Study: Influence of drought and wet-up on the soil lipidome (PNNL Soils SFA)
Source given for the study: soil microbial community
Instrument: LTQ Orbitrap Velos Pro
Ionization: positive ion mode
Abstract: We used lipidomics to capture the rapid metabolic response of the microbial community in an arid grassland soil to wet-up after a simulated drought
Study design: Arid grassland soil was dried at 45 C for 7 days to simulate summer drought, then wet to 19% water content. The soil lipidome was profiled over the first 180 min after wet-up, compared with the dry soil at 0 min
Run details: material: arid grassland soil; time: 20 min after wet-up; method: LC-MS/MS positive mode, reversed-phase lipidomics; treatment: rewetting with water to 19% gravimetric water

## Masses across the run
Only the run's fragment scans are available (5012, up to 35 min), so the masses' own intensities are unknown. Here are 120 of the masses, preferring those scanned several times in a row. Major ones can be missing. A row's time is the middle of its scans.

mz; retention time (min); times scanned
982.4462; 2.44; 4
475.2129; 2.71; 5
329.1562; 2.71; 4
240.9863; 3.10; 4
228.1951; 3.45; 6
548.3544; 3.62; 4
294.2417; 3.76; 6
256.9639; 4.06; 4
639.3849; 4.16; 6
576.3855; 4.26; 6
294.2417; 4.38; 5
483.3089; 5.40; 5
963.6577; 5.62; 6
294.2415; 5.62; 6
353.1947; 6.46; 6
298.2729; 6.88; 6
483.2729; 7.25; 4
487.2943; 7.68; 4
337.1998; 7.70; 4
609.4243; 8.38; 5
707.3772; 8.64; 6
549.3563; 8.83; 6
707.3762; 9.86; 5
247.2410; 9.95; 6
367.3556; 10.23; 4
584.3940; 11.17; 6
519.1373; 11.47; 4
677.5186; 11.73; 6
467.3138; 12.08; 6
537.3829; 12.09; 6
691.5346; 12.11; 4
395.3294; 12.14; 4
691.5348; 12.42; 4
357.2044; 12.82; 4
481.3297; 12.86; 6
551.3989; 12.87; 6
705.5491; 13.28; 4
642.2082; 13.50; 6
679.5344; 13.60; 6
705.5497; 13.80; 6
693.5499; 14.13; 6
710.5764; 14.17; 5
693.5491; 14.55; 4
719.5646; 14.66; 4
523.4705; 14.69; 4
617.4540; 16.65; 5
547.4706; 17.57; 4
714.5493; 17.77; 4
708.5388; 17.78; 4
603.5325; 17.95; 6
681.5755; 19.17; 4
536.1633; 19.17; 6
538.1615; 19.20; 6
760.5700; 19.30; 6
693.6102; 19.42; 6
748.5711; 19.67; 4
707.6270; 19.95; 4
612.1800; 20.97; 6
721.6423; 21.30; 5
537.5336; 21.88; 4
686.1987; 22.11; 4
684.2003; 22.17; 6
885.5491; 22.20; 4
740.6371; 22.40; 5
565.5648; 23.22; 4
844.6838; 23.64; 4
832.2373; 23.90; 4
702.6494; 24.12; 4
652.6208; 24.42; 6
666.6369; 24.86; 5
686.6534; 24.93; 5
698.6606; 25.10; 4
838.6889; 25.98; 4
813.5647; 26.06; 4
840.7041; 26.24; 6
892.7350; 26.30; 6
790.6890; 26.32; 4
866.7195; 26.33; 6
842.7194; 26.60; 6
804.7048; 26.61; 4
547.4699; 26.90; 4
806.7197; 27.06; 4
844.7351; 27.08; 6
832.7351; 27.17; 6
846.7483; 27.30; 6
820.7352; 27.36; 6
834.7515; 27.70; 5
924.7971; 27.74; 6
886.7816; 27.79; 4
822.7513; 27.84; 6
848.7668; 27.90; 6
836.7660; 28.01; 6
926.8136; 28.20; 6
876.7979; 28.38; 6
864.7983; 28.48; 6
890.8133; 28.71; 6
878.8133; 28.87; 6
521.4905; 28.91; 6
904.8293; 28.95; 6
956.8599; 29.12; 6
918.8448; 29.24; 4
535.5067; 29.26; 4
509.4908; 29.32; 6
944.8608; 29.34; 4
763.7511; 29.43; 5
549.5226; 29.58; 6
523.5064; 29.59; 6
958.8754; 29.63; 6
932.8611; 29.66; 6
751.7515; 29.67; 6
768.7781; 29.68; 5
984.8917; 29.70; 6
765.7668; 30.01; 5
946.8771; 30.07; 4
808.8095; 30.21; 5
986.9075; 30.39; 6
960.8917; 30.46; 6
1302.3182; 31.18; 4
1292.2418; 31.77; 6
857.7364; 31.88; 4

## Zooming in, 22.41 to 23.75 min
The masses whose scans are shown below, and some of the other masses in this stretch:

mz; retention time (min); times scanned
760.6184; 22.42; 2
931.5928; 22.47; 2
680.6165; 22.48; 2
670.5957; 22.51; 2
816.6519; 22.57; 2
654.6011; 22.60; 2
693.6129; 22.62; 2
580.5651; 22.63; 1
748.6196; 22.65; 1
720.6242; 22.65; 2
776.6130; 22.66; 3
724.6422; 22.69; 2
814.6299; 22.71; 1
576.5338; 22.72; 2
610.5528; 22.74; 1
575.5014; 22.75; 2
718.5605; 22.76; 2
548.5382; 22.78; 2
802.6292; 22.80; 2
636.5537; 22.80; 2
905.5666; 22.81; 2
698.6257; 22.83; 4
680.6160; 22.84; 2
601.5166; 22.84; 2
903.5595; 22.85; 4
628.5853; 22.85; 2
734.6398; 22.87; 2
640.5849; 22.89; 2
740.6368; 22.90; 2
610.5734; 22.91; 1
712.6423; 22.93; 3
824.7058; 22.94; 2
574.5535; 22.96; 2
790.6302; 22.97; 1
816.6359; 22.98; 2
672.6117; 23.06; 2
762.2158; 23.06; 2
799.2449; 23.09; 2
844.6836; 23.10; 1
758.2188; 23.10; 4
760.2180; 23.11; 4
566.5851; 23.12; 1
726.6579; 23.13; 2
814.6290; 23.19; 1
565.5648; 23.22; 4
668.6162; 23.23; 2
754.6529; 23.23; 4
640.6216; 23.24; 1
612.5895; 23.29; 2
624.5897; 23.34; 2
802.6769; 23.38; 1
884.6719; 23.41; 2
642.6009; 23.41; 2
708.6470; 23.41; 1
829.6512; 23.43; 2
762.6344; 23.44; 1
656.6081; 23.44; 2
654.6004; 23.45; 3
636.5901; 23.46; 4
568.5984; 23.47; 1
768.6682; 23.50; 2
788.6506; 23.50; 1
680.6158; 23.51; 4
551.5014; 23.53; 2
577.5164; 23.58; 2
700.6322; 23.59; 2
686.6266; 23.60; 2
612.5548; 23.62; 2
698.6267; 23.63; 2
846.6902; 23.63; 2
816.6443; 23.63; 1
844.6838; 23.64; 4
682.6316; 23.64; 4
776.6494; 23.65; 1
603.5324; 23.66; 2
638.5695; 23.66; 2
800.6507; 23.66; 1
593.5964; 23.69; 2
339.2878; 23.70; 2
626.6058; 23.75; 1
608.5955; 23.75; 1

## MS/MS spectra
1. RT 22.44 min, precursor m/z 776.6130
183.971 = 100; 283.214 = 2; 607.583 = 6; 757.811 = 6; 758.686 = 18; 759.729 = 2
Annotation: Tentative composition C43H87NO8P+. A better scan would help confirm this. Some main peaks are unassigned, so the spectrum may be mixed.

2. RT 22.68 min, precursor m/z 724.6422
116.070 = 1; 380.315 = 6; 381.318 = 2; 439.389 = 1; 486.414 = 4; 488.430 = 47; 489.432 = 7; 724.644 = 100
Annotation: Formula candidates: C44H86NO6+ 0.90. Under C44H86NO6+: assigned ions: 488.430 C28H58NO5+, 486.414 C28H56NO5+, 380.315 C23H42NO3+. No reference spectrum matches.

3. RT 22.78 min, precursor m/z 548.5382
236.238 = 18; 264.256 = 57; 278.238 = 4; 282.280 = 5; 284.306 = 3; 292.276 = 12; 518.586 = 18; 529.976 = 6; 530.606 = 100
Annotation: Composition C36H70NO2+; not identified further. A better scan would help confirm this. Some main peaks are unassigned, so the spectrum may be mixed.

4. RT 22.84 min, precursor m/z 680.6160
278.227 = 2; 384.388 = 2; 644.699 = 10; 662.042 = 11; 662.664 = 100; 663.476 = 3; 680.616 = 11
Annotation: Reads as inorganic or metal-containing ion. Estimated probability 0.80.

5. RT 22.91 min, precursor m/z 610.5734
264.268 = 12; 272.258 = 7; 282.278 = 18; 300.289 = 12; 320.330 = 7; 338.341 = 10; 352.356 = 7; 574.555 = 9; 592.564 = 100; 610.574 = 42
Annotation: Tentative composition C38H76NO4+. Estimated probability 0.78.
Peak assignments: 610.574 precursor; 592.564 C38H74NO3+ loss of H2O; 574.555 C38H72NO2+ loss of 2 H2O; 352.356 C23H46NO+; 338.341 C22H44NO+; 320.330 C22H42N+; 300.289 C18H38NO2+; 282.278 C18H36NO+; 272.258 C16H34NO2+; 264.268 C18H34N+

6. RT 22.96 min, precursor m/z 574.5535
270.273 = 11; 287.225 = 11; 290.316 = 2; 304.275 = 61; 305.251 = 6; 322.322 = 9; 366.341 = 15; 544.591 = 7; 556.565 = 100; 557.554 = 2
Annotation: Tentative composition C38H72NO2+. A better scan would help confirm this. Some main peaks are unassigned, so the spectrum may be mixed.

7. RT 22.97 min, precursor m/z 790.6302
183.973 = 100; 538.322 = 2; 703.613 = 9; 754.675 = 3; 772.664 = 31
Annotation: Tentative composition C44H89NO8P+. Some main peaks are unassigned, so the spectrum may be mixed.

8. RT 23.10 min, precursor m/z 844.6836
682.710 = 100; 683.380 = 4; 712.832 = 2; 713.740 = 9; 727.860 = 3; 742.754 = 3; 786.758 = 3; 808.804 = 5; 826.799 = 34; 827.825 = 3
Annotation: Tentative composition C48H94NO10+. A better scan would help confirm this.

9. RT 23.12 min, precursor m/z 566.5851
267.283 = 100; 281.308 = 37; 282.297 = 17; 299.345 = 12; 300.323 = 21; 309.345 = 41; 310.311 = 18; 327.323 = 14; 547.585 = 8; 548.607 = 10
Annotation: Tentative composition C37H76NO2+. A better scan would help confirm this. Some main peaks are unassigned, so the spectrum may be mixed.

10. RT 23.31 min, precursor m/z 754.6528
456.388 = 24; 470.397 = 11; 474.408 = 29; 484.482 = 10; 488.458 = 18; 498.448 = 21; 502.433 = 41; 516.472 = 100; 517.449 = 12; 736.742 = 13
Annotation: C45H88NO7+; most likely C45H87NO7 as [M+H]+. No structure assigned. A better scan would help confirm this. Estimated probability 0.93.
Peak assignments: 498.448 C30H60NO4+; 488.458 C33H60O2+•

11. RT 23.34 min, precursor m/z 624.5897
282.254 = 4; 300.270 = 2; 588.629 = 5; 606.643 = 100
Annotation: Tentative composition C39H78NO4+. Some main peaks are unassigned, so the spectrum may be mixed.

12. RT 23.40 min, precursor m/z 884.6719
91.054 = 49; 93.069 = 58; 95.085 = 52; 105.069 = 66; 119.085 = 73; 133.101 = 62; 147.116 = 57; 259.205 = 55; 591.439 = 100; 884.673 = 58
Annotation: Lipid: TG 54:12 (C57H86O6, [M+NH4]+). Sum composition; the individual chains are not resolved.
Peak assignments: 884.673 precursor; 591.439 C39H59O4+; 259.205 C18H27O+; 147.116 C11H15+; 133.101 C10H13+; 119.085 C9H11+; 105.069 C8H9+; 95.085 C7H11+; 93.069 C7H9+; 91.054 C7H7+

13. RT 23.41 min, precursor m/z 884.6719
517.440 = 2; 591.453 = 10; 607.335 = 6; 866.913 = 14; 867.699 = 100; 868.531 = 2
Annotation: Composition C57H90NO6+; not identified further. A better scan would help confirm this. Some main peaks are unassigned, so the spectrum may be mixed.

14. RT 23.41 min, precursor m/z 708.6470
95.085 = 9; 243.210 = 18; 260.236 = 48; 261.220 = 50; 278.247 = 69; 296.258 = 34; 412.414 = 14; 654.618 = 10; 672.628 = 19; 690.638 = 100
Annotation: Probably Cer 44:2;O4, C44H85NO5, as [M+H]+. Estimated probability 0.87.
Peak assignments: 690.638 C44H84NO4+ loss of H2O; 672.628 C44H82NO3+ loss of 2 H2O; 654.618 C44H80NO2+ loss of 3 H2O; 412.414 C26H54NO2+; 296.258 C18H34NO2+; 278.247 C18H32NO+; 261.220 C18H29O+; 260.236 C18H30N+; 243.210 C18H27+; 95.085 C7H11+

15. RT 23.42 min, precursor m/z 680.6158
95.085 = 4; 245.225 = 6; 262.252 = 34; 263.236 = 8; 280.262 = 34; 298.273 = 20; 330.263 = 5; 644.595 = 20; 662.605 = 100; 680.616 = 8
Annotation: C42H82NO5+; most likely C42H81NO5 as [M+H]+. No structure assigned. Estimated probability 0.97. Class: Sphingolipids.
Peak assignments: 680.616 precursor; 662.605 C42H80NO4+ loss of H2O; 644.595 C42H78NO3+ loss of 2 H2O; 330.263 C18H36NO4+; 298.273 C18H36NO2+; 280.262 C18H34NO+; 263.236 C18H31O+; 262.252 C18H32N+; 245.225 C18H29+; 95.085 C7H11+

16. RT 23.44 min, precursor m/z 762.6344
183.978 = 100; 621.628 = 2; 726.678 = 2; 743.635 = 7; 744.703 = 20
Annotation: Tentative composition C43H89NO7P+. A better scan would help confirm this.

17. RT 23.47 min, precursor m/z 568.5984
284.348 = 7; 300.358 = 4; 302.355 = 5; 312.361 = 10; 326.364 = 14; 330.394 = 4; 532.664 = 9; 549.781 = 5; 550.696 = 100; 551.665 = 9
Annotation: Reads as inorganic or metal-containing ion. A better scan would help confirm this. Estimated probability 0.76.

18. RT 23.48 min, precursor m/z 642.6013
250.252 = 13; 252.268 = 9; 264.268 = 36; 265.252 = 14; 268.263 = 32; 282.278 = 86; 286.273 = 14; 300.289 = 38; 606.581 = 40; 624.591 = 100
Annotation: Lipid Cer 39:0;O4 (C39H79NO5, [M+H]+); chains and positions are not fixed. Estimated probability 0.92.
Peak assignments: 624.591 C39H78NO4+ loss of H2O; 606.581 C39H76NO3+ loss of 2 H2O; 300.289 C18H38NO2+; 286.273 C17H36NO2+; 282.278 C18H36NO+; 268.263 C17H34NO+; 265.252 C18H33O+; 264.268 C18H34N+; 252.268 C17H34N+; 250.252 C17H32N+

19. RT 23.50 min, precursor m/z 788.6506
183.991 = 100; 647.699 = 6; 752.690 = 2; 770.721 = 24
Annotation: Tentative composition C45H91NO7P+. A better scan would help confirm this. Estimated probability 0.70.
Peak assignments: 183.991 C7H5O4P+•

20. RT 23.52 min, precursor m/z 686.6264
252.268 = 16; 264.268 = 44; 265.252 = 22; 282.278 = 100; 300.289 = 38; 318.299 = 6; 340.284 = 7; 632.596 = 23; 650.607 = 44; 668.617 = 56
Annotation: A weak lead: Cer 41:0;O5, C41H83NO6, [M+H]+. Estimated probability 0.78.
Peak assignments: 668.617 C41H82NO5+ loss of H2O; 650.607 C41H80NO4+ loss of 2 H2O; 632.596 C41H78NO3+ loss of 3 H2O; 340.284 C20H38NO3+; 318.299 C18H40NO3+; 300.289 C18H38NO2+; 282.278 C18H36NO+; 265.252 C18H33O+; 264.268 C18H34N+; 252.268 C17H34N+

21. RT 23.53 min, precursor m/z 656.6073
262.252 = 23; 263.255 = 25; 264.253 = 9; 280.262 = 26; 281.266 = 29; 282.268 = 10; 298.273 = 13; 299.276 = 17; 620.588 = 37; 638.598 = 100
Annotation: Tentative composition C40H80NO5+. What was isolated is the M+2 isotope of that ion.

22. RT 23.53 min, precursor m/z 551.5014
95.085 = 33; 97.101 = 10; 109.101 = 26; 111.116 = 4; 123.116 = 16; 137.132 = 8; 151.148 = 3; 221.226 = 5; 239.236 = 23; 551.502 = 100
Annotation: Composition C35H67O4+; not identified further. Estimated probability 1.00. Class: Glycerolipids.
Peak assignments: 551.502 precursor; 239.236 C16H31O+; 221.226 C16H29+; 151.148 C11H19+; 137.132 C10H17+; 123.116 C9H15+; 111.116 C8H15+; 109.101 C8H13+; 97.101 C7H13+; 95.085 C7H11+

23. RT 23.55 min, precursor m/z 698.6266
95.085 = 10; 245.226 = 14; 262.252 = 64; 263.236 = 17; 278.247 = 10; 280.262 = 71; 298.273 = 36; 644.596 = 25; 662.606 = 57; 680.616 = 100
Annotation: C42H84NO6+; most likely C42H83NO6 as [M+H]+. No structure assigned. Estimated probability 0.99. Class: Sphingolipids.
Peak assignments: 680.616 C42H82NO5+ loss of H2O; 662.606 C42H80NO4+ loss of 2 H2O; 644.596 C42H78NO3+ loss of 3 H2O; 298.273 C18H36NO2+; 280.262 C18H34NO+; 278.247 C18H32NO+; 263.236 C18H31O+; 262.252 C18H32N+; 245.226 C18H29+; 95.085 C7H11+

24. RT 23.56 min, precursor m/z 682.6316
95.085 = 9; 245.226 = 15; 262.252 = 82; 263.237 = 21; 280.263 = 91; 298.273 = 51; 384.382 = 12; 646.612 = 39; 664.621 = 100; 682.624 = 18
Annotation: C42H84NO5+; most likely C42H83NO5 as [M+H]+. No structure assigned. Estimated probability 0.99.
Peak assignments: 664.621 C42H82NO4+ loss of H2O; 646.612 C42H80NO3+ loss of 2 H2O; 384.382 C24H50NO2+; 298.273 C18H36NO2+; 280.263 C18H34NO+; 263.237 C18H31O+; 262.252 C18H32N+; 245.226 C18H29+; 95.085 C7H11+

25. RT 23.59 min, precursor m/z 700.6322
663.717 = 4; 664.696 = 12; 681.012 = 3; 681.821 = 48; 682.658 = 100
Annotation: Tentative composition C42H84NO6+. What was isolated is the M+2 isotope of that ion.

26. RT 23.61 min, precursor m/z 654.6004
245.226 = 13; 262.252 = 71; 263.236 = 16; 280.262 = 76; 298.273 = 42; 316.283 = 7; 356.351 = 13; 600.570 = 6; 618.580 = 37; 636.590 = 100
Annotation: C40H80NO5+; most likely C40H79NO5 as [M+H]+. No structure assigned. Estimated probability 0.97.
Peak assignments: 636.590 C40H78NO4+ loss of H2O; 618.580 C40H76NO3+ loss of 2 H2O; 600.570 C40H74NO2+ loss of 3 H2O; 356.351 C22H46NO2+; 316.283 C18H38NO3+; 298.273 C18H36NO2+; 280.262 C18H34NO+; 263.236 C18H31O+; 262.252 C18H32N+; 245.226 C18H29+

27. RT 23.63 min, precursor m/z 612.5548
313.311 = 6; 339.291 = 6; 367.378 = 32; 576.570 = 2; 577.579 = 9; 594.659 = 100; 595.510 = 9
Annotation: Tentative composition C37H74NO5+. Some main peaks are unassigned, so the spectrum may be mixed.

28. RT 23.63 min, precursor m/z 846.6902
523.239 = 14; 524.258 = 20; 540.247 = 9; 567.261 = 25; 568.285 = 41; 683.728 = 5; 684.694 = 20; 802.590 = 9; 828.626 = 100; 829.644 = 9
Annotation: Tentative composition C48H97NO8P+. A better scan would help confirm this. Some main peaks are unassigned, so the spectrum may be mixed.

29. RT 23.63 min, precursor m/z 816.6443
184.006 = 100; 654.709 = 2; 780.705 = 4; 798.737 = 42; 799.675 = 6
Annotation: Tentative composition C46H91NO8P+. A better scan would help confirm this. Estimated probability 0.70.

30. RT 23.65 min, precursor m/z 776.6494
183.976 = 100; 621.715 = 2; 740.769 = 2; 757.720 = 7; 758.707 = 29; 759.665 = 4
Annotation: Tentative composition C44H91NO7P+. Estimated probability 0.55.

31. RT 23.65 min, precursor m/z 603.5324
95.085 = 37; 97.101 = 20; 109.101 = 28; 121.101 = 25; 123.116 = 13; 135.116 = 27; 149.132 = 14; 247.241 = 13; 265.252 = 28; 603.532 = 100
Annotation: C39H71O4+; most likely C39H72O5 as [M+H-H2O]+. No structure assigned. Estimated probability 0.96.
Peak assignments: 603.532 precursor; 265.252 C18H33O+; 247.241 C18H31+; 149.132 C11H17+; 135.116 C10H15+; 123.116 C9H15+; 121.101 C9H13+; 109.101 C8H13+; 97.101 C7H13+; 95.085 C7H11+

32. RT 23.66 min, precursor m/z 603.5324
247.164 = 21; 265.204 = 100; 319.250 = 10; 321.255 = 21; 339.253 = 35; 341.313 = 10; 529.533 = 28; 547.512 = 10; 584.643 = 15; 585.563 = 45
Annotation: Composition C39H71O4+; not identified further. A better scan would help confirm this.

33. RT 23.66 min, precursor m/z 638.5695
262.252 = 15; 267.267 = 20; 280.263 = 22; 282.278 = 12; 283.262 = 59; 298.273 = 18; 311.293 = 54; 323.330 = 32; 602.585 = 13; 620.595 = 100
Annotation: Elutes with scan 31, and together they fit one molecule, C39H72O5, as [M+H-H2O]+ there and [M+NH4]+ here. The ion is then C39H76NO5+.
Peak assignments: 323.330 C22H43O+; 311.293 C20H39O2+; 298.273 C18H36NO2+; 283.262 C18H35O2+; 282.278 C18H36NO+; 280.263 C18H34NO+; 267.267 C18H35O+; 262.252 C18H32N+

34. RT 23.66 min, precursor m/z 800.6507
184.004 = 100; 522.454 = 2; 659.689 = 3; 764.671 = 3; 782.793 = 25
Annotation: Tentative composition C46H91NO7P+. A better scan would help confirm this.

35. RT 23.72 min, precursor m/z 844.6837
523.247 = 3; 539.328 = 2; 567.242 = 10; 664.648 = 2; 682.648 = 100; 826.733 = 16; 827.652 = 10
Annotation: Probably HexCer 42:1;O4, C48H93NO10, as [M+H]+. A better scan would help confirm this. Estimated probability 0.80.
Peak assignments: 682.648 C46H84NO2+

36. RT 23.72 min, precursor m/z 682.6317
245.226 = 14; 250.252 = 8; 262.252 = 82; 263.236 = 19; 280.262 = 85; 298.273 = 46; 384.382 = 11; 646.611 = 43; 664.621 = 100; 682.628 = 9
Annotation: C42H84NO5+; most likely C42H83NO5 as [M+H]+. No structure assigned. Estimated probability 0.99. Class: Sphingolipids.
Peak assignments: 682.628 precursor; 664.621 C42H82NO4+ loss of H2O; 646.611 C42H80NO3+ loss of 2 H2O; 384.382 C24H50NO2+; 298.273 C18H36NO2+; 280.262 C18H34NO+; 263.236 C18H31O+; 262.252 C18H32N+; 250.252 C17H32N+; 245.226 C18H29+

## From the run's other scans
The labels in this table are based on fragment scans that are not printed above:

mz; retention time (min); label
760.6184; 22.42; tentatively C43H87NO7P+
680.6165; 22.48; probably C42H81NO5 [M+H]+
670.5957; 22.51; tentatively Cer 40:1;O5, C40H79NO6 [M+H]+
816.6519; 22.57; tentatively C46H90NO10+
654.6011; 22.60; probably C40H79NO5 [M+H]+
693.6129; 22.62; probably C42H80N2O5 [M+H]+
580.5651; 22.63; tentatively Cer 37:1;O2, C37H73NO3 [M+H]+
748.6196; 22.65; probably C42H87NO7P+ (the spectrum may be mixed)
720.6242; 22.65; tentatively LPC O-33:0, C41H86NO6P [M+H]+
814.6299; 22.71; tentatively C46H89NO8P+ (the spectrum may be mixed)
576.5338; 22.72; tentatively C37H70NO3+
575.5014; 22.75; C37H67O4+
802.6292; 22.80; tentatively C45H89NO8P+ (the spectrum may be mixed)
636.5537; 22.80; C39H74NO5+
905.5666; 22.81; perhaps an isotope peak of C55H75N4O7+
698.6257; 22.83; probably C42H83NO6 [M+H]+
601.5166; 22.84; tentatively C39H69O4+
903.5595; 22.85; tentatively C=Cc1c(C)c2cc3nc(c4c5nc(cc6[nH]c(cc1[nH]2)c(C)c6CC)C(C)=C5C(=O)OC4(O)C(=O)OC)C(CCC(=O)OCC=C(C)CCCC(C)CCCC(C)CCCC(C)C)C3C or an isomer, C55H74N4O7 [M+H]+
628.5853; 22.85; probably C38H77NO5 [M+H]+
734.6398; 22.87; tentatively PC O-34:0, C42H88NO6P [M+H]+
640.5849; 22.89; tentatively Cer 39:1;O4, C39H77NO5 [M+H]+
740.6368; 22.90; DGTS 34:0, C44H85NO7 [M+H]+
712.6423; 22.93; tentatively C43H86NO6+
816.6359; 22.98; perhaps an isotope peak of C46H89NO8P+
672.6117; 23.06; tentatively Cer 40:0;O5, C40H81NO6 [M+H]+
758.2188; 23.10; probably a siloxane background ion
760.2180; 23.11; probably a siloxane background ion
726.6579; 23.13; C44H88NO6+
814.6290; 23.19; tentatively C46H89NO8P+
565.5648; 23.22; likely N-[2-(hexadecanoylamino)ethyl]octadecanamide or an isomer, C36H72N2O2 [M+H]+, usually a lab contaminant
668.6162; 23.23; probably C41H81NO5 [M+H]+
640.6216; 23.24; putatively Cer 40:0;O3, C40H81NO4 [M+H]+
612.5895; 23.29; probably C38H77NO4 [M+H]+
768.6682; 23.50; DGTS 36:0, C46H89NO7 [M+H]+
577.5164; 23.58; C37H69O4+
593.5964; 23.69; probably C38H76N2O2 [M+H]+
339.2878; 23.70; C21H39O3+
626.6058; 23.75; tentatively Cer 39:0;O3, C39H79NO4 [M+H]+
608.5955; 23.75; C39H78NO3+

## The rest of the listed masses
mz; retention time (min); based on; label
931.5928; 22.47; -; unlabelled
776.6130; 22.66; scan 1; tentatively C43H87NO8P+ (the spectrum may be mixed)
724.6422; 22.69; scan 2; unlabelled
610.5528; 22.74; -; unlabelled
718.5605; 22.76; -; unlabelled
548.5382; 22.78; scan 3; probably C36H70NO2+ (the spectrum may be mixed)
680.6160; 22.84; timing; probably [M+H-H2O]+ of the molecule that gives 698.6257 (C42H83NO6)
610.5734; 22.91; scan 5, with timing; probably [M+H-H2O]+ of the molecule that gives 628.5853 (C38H77NO5)
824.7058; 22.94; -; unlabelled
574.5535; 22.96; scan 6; tentatively C38H72NO2+ (the spectrum may be mixed)
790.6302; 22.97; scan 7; tentatively C44H89NO8P+ (the spectrum may be mixed)
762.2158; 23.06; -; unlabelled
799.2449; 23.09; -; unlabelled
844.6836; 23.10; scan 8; tentatively C48H94NO10+
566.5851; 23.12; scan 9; tentatively C37H76NO2+ (the spectrum may be mixed)
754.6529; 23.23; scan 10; probably C45H87NO7 [M+H]+
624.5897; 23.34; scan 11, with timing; probably [M+H-H2O]+ of the molecule that gives 642.6009 (Cer 39:0;O4)
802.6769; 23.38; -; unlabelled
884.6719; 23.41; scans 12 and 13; TG 54:12, C57H86O6 [M+NH4]+
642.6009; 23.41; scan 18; Cer 39:0;O4, C39H79NO5 [M+H]+
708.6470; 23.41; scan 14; likely Cer 44:2;O4, C44H85NO5 [M+H]+
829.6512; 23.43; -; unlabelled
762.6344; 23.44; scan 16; tentatively C43H89NO7P+
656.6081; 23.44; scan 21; perhaps an isotope peak of C40H80NO5+
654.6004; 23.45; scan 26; probably C40H79NO5 [M+H]+
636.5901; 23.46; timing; probably [M+H-H2O]+ of the molecule that gives 654.6004 (C40H79NO5)
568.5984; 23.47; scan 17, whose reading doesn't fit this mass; unlabelled
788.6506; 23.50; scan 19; tentatively C45H91NO7P+
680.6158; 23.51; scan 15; probably C42H81NO5 [M+H]+
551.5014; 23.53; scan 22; C35H67O4+
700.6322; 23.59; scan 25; perhaps an isotope peak of C42H84NO6+
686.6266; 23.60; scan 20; tentatively Cer 41:0;O5, C41H83NO6 [M+H]+
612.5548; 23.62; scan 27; tentatively C37H74NO5+ (the spectrum may be mixed)
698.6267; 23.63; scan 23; probably C42H83NO6 [M+H]+
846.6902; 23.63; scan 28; tentatively C48H97NO8P+ (the spectrum may be mixed)
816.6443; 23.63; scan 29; tentatively C46H91NO8P+
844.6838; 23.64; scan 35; likely HexCer 42:1;O4, C48H93NO10 [M+H]+
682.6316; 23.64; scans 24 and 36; probably C42H83NO5 [M+H]+
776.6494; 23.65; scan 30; tentatively C44H91NO7P+
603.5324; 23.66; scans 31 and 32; probably C39H72O5 [M+H-H2O]+
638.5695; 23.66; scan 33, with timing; probably [M+NH4]+ of the molecule that gives 603.5324 (C39H72O5)
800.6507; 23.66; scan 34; tentatively C46H91NO7P+

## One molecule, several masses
- At 22.83 min, 2 masses probably come from one molecule, C42H83NO6: 698.6257 [M+H]+ and 680.6160 [M+H-H2O]+.
- At 22.85 min, 2 masses probably come from one molecule, C38H77NO5: 628.5853 [M+H]+ and 610.5734 [M+H-H2O]+.
- At 23.41 min, 2 masses probably come from one molecule, Cer 39:0;O4 (C39H79NO5): 642.6009 [M+H]+ and 624.5897 [M+H-H2O]+.
- At 23.45 min, 2 masses probably come from one molecule, C40H79NO5: 654.6004 [M+H]+ and 636.5901 [M+H-H2O]+.
- At 23.66 min, 2 masses probably come from one molecule, C39H72O5: 603.5324 [M+H-H2O]+ and 638.5695 [M+NH4]+.